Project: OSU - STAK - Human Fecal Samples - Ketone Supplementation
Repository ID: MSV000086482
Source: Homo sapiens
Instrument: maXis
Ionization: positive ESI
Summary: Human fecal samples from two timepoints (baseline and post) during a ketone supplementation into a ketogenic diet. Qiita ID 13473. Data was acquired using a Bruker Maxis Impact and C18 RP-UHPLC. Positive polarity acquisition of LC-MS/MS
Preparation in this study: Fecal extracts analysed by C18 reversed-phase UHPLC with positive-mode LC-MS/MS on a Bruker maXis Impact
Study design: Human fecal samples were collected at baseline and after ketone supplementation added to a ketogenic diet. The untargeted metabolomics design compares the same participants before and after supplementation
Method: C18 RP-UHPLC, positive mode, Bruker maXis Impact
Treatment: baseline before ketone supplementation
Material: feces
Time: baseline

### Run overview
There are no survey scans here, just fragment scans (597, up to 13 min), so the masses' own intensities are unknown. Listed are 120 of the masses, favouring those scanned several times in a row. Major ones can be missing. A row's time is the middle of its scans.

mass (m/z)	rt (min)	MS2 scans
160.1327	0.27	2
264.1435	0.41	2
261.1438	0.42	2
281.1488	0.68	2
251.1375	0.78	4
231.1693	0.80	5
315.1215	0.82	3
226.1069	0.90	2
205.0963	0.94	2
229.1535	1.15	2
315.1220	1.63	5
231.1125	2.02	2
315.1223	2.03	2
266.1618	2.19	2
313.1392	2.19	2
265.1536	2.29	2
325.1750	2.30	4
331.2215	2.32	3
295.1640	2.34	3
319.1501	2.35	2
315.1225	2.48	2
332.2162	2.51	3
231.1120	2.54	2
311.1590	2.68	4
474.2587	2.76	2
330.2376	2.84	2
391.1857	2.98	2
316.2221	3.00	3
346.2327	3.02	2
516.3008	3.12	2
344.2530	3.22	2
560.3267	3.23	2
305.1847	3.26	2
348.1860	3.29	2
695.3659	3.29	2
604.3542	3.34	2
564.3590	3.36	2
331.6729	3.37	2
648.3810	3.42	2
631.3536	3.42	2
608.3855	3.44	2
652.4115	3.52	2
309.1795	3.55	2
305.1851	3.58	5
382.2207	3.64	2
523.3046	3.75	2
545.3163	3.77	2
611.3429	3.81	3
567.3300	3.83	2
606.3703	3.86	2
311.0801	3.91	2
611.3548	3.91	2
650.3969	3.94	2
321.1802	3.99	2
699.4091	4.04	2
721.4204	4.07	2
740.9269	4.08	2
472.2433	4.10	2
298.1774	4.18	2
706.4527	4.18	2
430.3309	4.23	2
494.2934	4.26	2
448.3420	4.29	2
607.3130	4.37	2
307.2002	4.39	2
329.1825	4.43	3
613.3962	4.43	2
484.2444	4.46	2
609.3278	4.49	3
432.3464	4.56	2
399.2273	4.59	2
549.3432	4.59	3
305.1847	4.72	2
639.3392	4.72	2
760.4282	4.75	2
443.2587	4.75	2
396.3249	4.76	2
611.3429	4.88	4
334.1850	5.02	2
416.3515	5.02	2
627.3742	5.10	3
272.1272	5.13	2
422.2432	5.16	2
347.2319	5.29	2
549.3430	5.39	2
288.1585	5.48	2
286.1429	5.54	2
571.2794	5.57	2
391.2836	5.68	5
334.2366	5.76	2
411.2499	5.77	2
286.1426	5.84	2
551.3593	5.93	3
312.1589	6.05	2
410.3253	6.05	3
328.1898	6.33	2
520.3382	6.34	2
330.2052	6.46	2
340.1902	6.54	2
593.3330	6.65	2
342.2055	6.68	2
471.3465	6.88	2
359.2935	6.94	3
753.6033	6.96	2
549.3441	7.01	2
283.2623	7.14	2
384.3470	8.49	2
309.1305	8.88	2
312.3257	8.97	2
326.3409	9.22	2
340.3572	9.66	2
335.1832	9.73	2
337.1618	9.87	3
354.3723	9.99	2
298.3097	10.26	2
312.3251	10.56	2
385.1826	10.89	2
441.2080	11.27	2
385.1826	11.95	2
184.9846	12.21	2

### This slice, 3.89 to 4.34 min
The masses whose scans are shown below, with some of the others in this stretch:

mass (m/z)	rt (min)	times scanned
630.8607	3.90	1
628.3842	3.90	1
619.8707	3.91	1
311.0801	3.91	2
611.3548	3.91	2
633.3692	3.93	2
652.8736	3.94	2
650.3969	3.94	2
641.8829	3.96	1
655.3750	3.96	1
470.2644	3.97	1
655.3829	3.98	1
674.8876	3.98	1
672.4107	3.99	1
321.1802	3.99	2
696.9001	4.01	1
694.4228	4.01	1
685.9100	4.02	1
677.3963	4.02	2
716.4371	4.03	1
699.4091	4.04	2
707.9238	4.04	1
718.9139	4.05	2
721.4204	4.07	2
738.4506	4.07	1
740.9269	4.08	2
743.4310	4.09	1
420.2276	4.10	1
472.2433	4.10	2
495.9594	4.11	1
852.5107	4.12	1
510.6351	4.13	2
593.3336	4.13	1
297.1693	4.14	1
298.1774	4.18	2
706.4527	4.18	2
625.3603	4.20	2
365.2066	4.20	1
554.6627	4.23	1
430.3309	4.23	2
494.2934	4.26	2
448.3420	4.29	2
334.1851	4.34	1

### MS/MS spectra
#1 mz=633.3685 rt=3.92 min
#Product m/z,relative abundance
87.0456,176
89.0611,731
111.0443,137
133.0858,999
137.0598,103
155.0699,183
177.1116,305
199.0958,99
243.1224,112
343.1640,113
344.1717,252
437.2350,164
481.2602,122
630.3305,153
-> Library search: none. Formula: undetermined. Fragments with one fitting formula: 155.0699 C8H11O3+, 137.0598 C8H9O2+, 133.0858 C6H13O3+, 111.0443 C6H7O2+.

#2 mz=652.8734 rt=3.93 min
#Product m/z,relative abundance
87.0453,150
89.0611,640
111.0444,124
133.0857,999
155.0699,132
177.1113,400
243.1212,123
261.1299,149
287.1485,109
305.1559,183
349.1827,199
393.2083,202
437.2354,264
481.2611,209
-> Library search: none. Formula: undetermined. Fragments with one fitting formula: 155.0699 C8H11O3+, 133.0857 C6H13O3+, 111.0444 C6H7O2+.

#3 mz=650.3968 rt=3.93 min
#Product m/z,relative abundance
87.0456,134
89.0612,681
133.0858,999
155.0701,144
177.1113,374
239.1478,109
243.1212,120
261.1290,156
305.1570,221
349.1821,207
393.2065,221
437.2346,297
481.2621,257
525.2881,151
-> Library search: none. Formula: undetermined. Fragments with one fitting formula: 155.0701 C8H11O3+, 133.0858 C6H13O3+.

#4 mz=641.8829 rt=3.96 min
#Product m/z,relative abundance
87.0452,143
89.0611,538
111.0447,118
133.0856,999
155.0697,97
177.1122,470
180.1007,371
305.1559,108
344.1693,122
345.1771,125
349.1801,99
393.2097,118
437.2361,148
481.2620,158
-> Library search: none. Formula: undetermined. Fragments with one fitting formula: 133.0856 C6H13O3+.

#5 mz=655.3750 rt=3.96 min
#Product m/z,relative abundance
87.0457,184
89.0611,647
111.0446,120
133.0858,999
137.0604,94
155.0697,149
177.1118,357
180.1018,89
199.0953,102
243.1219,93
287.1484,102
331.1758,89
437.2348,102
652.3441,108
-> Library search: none. Formula: undetermined. Fragments with one fitting formula: 133.0858 C6H13O3+, 111.0446 C6H7O2+.

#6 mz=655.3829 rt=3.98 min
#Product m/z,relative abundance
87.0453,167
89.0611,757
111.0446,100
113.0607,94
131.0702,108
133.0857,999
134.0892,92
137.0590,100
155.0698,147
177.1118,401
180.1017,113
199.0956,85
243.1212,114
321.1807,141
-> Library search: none. Formula: undetermined. Fragments with one fitting formula: 155.0698 C8H11O3+, 133.0857 C6H13O3+, 131.0702 C6H11O3+.

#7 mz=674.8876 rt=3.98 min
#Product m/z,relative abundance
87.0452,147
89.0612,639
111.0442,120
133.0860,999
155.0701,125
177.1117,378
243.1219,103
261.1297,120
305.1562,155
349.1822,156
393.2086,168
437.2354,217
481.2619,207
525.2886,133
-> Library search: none. Formula: undetermined. Fragments with one fitting formula: 155.0701 C8H11O3+, 133.0860 C6H13O3+, 111.0442 C6H7O2+.

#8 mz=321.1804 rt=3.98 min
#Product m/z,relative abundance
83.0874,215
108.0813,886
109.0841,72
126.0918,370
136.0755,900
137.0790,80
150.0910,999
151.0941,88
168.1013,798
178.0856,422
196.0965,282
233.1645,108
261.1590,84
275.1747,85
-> Ion C17H25N2O4+, likely [M+H]+ of C17H24N2O4; structure open. Confidence 0.91.
Annotated peaks:
- m/z 275.1747 C16H23N2O2+ (CH2O2 lost)
- m/z 261.1590 C15H21N2O2+ (C2H4O2 lost)
- m/z 233.1645 C14H21N2O+ (C3H4O3 lost)
- m/z 196.0965 C10H14NO3+
- m/z 178.0856 C10H12NO2+
- m/z 168.1013 C9H14NO2+
- m/z 150.0910 C9H12NO+
- m/z 136.0755 C8H10NO+
- m/z 126.0918 C7H12NO+
- m/z 108.0813 C7H10N+

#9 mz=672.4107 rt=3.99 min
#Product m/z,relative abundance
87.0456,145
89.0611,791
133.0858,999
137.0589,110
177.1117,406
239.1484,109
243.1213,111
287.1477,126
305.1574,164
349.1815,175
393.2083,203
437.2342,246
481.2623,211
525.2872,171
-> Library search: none. Formula: undetermined. Fragments with one fitting formula: 133.0858 C6H13O3+.

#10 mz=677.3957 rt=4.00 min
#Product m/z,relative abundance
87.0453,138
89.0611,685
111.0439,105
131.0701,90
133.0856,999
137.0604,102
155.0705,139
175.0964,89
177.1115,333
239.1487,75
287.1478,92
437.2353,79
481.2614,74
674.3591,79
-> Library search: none. Formula: undetermined. Fragments with one fitting formula: 155.0705 C8H11O3+, 133.0856 C6H13O3+, 131.0701 C6H11O3+, 111.0439 C6H7O2+.

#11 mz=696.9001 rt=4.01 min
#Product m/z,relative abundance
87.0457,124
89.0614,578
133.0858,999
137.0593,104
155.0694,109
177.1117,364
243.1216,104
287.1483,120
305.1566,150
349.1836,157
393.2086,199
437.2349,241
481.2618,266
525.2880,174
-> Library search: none. Formula: undetermined. Fragments with one fitting formula: 133.0858 C6H13O3+.

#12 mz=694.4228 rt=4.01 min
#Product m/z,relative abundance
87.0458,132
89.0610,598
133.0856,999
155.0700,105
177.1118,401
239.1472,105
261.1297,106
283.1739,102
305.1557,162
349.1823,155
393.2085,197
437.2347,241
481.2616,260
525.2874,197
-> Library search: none. Formula: undetermined. Fragments with one fitting formula: 155.0700 C8H11O3+, 133.0856 C6H13O3+.

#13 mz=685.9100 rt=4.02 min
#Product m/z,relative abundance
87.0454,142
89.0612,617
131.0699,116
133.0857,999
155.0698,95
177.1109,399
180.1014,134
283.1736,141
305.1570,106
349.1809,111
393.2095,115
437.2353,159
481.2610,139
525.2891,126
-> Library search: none. Formula: undetermined. Fragments with one fitting formula: 155.0698 C8H11O3+, 133.0857 C6H13O3+, 131.0699 C6H11O3+.

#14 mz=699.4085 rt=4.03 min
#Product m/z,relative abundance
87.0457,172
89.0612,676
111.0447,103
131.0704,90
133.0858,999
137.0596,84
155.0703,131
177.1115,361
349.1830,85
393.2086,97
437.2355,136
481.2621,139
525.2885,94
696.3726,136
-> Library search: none. Formula: undetermined. Fragments with one fitting formula: 155.0703 C8H11O3+, 133.0858 C6H13O3+, 131.0704 C6H11O3+.

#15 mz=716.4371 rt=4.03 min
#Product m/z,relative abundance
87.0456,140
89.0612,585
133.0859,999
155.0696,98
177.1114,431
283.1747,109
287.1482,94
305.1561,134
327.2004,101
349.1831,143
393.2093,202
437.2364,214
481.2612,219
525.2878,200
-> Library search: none. Formula: undetermined. Fragments with one fitting formula: 133.0859 C6H13O3+.

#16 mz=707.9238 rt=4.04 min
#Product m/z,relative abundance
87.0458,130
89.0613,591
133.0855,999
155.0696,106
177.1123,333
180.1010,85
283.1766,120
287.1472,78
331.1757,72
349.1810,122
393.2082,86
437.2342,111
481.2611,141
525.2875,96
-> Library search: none. Formula: undetermined. Fragments with one fitting formula: 133.0855 C6H13O3+.

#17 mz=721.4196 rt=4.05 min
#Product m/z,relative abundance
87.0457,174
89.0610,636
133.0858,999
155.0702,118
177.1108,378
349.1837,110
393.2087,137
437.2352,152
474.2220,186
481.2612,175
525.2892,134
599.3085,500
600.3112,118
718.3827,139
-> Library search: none. Formula: undetermined. Fragments with one fitting formula: 155.0702 C8H11O3+, 133.0858 C6H13O3+.

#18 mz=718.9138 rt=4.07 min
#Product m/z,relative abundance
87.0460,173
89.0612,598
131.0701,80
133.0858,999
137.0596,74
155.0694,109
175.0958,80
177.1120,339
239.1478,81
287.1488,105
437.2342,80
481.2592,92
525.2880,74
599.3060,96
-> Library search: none. Formula: undetermined. Fragments with one fitting formula: 133.0858 C6H13O3+, 131.0701 C6H11O3+.

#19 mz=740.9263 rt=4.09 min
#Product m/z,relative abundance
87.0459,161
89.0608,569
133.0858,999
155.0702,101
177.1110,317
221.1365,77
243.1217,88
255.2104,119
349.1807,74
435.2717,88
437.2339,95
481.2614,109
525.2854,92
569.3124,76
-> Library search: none. Formula: undetermined. Fragments with one fitting formula: 155.0702 C8H11O3+, 133.0858 C6H13O3+.

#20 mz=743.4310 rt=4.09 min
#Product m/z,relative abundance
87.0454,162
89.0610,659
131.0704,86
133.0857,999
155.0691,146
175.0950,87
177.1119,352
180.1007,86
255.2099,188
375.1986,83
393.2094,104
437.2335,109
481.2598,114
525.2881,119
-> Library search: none. Formula: undetermined. Fragments with one fitting formula: 133.0857 C6H13O3+, 131.0704 C6H11O3+.

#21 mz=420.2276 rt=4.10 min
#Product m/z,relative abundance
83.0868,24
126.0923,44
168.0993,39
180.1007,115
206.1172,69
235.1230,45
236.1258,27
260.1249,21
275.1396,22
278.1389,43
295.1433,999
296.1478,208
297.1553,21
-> Tentative composition C25H30N3O3+. Confidence 0.61.
Annotated peaks:
- m/z 295.1433 C18H19N2O2+
- m/z 235.1230 C16H15N2+
- m/z 206.1172 C12H16NO2+

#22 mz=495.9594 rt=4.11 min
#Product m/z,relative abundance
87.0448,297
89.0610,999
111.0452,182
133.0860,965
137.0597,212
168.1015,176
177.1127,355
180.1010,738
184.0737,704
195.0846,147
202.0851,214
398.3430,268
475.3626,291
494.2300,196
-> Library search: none. Formula: undetermined. Fragments with one fitting formula: 133.0860 C6H13O3+.

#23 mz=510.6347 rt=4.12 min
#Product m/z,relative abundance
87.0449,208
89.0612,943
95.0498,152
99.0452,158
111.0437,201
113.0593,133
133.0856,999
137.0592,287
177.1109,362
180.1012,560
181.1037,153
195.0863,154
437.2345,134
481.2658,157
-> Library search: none. Formula: undetermined. Fragments with one fitting formula: 133.0856 C6H13O3+, 113.0593 C6H9O2+, 111.0437 C6H7O2+.

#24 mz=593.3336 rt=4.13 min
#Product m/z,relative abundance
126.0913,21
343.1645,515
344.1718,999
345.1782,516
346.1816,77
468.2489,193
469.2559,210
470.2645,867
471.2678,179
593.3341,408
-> Ion C33H45N4O6+, likely [M+H]+ of C33H44N4O6; structure open. Confidence 0.99. Class: Tetrapyrroles and derivatives.
Annotated peaks:
- m/z 593.3341 C33H45N4O6+ precursor
- m/z 470.2645 C26H36N3O5+
- m/z 468.2489 C26H34N3O5+
- m/z 344.1718 C19H24N2O4+•
- m/z 343.1645 C19H23N2O4+
Candidates for C33H44N4O6 [M+H]+, with the chance of each:
- Urobilinogen, CCC1=C(C)C(Cc2[nH]c(Cc3[nH]c(CC4NC(=O)C(C)=C4CC)c(C)c3CCC(=O)O)c(CCC(=O)O)c2C)NC1=O (0.49)
- CCC1=C(C)C(Cc2[nH]c(Cc3[nH]c(CC4NC(=O)C(CC)=C4C)c(C)c3CCC(=O)O)c(CCC(=O)O)c2C)NC1=O (0.03)
- CCC=C(C)C(Cc1[nH]c(C=C2N=C(CC3NC(=O)C(C)=C3CC)C(C)=C2CCC(=O)O)c(CCC(=O)O)c1C)NC=O (0.03)
- none of these (0.45)

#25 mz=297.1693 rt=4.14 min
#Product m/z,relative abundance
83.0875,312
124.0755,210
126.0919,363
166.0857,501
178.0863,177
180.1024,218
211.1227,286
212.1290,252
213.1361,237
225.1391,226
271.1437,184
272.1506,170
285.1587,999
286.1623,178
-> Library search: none. Formula: undetermined. Fragments with one fitting formula: 124.0755 C7H10NO+.

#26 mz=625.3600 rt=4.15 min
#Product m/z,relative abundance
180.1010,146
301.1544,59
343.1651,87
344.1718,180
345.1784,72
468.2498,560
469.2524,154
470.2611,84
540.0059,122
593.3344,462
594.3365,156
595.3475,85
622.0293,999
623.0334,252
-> Ion C34H49N4O7+, likely [M+H]+ of C34H48N4O7; structure open.

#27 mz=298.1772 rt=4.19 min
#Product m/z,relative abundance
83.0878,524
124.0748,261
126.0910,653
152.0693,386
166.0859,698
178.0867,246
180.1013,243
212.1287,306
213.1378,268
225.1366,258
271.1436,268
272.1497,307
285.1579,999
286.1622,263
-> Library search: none. Formula: undetermined. Fragments with one fitting formula: 126.0910 C7H12NO+.

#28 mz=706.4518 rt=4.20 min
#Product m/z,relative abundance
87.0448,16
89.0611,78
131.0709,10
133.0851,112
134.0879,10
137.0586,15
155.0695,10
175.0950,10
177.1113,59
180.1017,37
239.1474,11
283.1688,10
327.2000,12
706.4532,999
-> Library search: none. Formula: undetermined.

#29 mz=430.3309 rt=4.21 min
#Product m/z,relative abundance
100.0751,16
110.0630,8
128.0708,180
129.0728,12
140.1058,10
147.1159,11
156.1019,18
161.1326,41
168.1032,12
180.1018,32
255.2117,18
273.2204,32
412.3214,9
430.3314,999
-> Ion C27H44NO3+, likely [M+H]+ of C27H43NO3; structure open. Confidence 0.85.
Annotated peaks:
- m/z 430.3314 C27H44NO3+ precursor
- m/z 412.3214 C27H42NO2+ (H2O lost)
- m/z 273.2204 C19H29O+
- m/z 161.1326 C12H17+
- m/z 156.1019 C8H14NO2+
- m/z 147.1159 C11H15+
- m/z 140.1058 C8H14NO+
- m/z 128.0708 C6H10NO2+
- m/z 100.0751 C5H10NO+

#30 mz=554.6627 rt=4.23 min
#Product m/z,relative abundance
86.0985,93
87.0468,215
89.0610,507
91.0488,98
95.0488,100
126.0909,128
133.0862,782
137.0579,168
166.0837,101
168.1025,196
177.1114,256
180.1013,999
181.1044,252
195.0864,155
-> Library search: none. Formula: undetermined. Fragments with one fitting formula: 133.0862 C6H13O3+, 126.0909 C7H12NO+, 95.0488 C6H7O+.

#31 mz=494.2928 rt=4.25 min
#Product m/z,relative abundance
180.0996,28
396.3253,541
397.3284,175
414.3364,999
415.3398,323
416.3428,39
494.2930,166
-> Ion C27H44NO5S+, likely [M+H]+ of C27H43NO5S; structure open. Confidence 0.81.
Annotated peaks:
- m/z 494.2930 C27H44NO5S+ precursor
- m/z 414.3364 C27H44NO2+ (SO3 lost)
- m/z 396.3253 C27H42NO+ (H2O4S lost)

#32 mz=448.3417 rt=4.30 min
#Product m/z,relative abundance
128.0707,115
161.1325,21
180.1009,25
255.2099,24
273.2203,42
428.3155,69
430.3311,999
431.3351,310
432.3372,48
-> The ion is C27H46NO4+. Confidence 1.00.
Annotated peaks:
- m/z 430.3311 C27H44NO3+ (H2O lost)
- m/z 273.2203 C19H29O+
- m/z 128.0707 C6H10NO2+

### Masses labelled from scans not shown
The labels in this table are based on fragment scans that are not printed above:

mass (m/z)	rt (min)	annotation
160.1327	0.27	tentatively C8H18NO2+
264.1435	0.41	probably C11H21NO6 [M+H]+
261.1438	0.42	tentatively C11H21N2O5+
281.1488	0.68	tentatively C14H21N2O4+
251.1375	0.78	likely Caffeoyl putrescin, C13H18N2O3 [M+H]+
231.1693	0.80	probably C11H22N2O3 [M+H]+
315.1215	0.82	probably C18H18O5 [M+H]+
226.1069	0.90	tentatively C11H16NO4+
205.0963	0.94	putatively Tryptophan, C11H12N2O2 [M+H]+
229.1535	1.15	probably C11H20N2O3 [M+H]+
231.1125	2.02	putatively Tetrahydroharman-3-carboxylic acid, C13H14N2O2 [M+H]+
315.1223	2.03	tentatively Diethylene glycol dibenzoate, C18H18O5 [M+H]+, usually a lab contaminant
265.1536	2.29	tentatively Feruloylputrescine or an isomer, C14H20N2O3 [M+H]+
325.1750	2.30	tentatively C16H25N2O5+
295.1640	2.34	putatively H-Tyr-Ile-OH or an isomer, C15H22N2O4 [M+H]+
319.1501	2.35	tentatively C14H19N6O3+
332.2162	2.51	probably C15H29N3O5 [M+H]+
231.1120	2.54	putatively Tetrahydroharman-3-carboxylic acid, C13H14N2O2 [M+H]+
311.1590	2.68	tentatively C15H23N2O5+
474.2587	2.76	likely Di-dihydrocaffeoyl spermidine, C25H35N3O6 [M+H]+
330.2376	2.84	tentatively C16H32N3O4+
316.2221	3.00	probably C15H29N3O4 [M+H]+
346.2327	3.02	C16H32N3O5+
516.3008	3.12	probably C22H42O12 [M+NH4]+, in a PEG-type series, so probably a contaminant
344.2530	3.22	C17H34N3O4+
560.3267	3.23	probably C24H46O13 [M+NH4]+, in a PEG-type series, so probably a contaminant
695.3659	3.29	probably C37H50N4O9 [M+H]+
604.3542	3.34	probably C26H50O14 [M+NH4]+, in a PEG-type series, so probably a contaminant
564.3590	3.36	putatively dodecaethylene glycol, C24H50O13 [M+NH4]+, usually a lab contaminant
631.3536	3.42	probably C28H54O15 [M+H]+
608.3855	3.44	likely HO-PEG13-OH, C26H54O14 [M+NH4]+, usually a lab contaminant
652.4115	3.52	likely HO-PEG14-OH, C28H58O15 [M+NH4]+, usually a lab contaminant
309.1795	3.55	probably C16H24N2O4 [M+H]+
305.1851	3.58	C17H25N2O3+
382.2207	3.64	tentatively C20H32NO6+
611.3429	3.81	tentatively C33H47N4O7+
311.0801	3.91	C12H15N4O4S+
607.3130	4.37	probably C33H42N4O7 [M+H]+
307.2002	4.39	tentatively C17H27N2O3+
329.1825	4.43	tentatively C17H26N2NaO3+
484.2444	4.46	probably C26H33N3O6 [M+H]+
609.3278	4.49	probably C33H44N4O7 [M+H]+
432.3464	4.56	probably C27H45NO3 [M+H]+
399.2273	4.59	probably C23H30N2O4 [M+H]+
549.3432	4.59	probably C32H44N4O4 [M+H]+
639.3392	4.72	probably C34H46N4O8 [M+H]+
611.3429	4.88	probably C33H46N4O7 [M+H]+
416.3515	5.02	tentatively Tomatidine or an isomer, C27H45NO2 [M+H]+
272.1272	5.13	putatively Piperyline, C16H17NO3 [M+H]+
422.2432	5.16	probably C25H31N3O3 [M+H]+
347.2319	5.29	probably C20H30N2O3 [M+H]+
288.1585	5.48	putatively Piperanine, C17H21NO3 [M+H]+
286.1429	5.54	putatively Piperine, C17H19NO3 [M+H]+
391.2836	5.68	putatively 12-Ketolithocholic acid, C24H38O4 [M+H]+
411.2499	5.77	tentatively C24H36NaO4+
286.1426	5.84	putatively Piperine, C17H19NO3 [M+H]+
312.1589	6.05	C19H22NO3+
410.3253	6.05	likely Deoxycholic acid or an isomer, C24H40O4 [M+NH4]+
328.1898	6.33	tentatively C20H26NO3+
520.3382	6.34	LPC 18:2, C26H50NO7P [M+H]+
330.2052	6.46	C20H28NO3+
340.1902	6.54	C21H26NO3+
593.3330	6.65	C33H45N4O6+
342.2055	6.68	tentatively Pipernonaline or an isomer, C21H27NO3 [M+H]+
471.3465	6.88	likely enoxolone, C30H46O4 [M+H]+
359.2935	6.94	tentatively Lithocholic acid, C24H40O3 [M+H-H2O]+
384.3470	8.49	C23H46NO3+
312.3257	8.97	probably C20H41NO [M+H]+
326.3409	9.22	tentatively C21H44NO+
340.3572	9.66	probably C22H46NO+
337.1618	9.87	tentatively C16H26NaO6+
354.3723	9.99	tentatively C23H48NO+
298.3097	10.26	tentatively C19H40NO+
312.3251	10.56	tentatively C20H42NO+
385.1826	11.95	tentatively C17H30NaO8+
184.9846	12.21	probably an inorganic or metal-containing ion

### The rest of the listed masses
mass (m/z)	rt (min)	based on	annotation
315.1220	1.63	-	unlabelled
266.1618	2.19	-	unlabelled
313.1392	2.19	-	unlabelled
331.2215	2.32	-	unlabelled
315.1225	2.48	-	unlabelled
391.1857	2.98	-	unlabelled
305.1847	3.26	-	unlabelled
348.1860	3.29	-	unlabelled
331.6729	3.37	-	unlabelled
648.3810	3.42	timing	probably [M+NH4]+ of the molecule that gives 631.3536 (C28H54O15)
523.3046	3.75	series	probably an ethoxylated polymer, in a series with steps of C2H4O
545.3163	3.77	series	probably an ethoxylated polymer, in a series with steps of C2H4O
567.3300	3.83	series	probably an ethoxylated polymer, in a series with steps of C2H4O
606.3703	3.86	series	probably an ethoxylated polymer, in a series with steps of C2H4O
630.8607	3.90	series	probably an ethoxylated polymer, in a series with steps of C2H4O
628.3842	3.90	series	probably an ethoxylated polymer, in a series with steps of C2H4O
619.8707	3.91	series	probably an ethoxylated polymer, in a series with steps of C2H4O
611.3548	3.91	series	probably an ethoxylated polymer, in a series with steps of C2H4O
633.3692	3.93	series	probably an ethoxylated polymer, in a series with steps of C2H4O
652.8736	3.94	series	probably an ethoxylated polymer, in a series with steps of C2H4O
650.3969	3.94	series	probably an ethoxylated polymer, in a series with steps of C2H4O
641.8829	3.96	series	probably an ethoxylated polymer, in a series with steps of C2H4O
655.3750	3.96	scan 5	unlabelled
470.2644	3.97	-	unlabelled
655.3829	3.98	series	probably an ethoxylated polymer, in a series with steps of C2H4O
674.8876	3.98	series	probably an ethoxylated polymer, in a series with steps of C2H4O
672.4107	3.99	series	probably an ethoxylated polymer, in a series with steps of C2H4O
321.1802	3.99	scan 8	probably C17H24N2O4 [M+H]+
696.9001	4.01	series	probably an ethoxylated polymer, in a series with steps of C2H4O
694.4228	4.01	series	probably an ethoxylated polymer, in a series with steps of C2H4O
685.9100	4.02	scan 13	unlabelled
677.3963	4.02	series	probably an ethoxylated polymer, in a series with steps of C2H4O
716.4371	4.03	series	probably an ethoxylated polymer, in a series with steps of C2H4O
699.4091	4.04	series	probably an ethoxylated polymer, in a series with steps of C2H4O
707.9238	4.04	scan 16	unlabelled
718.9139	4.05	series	probably an ethoxylated polymer, in a series with steps of C2H4O
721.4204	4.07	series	probably an ethoxylated polymer, in a series with steps of C2H4O
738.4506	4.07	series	probably an ethoxylated polymer, in a series with steps of C2H4O
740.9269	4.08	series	probably an ethoxylated polymer, in a series with steps of C2H4O
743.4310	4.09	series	probably an ethoxylated polymer, in a series with steps of C2H4O
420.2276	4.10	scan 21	tentatively C25H30N3O3+
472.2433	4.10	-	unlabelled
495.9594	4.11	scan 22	unlabelled
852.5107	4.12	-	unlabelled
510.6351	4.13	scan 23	unlabelled
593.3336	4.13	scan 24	probably C33H44N4O6 [M+H]+
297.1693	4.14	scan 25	unlabelled
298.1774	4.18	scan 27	unlabelled
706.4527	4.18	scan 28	unlabelled
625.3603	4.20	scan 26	probably C34H48N4O7 [M+H]+
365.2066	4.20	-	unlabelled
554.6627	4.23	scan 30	unlabelled
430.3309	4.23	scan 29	probably C27H43NO3 [M+H]+
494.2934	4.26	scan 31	probably C27H43NO5S [M+H]+
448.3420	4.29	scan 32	C27H46NO4+
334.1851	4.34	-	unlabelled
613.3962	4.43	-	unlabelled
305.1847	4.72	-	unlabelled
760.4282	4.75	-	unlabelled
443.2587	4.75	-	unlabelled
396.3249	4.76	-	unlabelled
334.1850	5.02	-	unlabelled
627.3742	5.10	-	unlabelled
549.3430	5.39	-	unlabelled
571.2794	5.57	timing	probably [2M+H]+ of the molecule that gives 286.1429 (putatively Piperine)
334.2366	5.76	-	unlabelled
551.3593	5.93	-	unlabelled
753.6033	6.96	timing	probably [2M+H]+ of the molecule that gives 359.2935 (tentatively Lithocholic acid)
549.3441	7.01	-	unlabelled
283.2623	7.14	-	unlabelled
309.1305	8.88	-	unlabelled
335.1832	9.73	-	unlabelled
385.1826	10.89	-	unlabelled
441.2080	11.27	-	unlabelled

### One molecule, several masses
- At 3.42 min, 2 masses probably come from one molecule, C28H54O15: 631.3536 [M+H]+ and 648.3810 [M+NH4]+.
- At 5.54 min, 2 masses probably come from one molecule, putatively Piperine (C17H19NO3): 286.1429 [M+H]+ and 571.2794 [2M+H]+.
- At 6.94 min, 2 masses probably come from one molecule, tentatively Lithocholic acid (C24H40O3): 359.2935 [M+H-H2O]+ and 753.6033 [2M+H]+.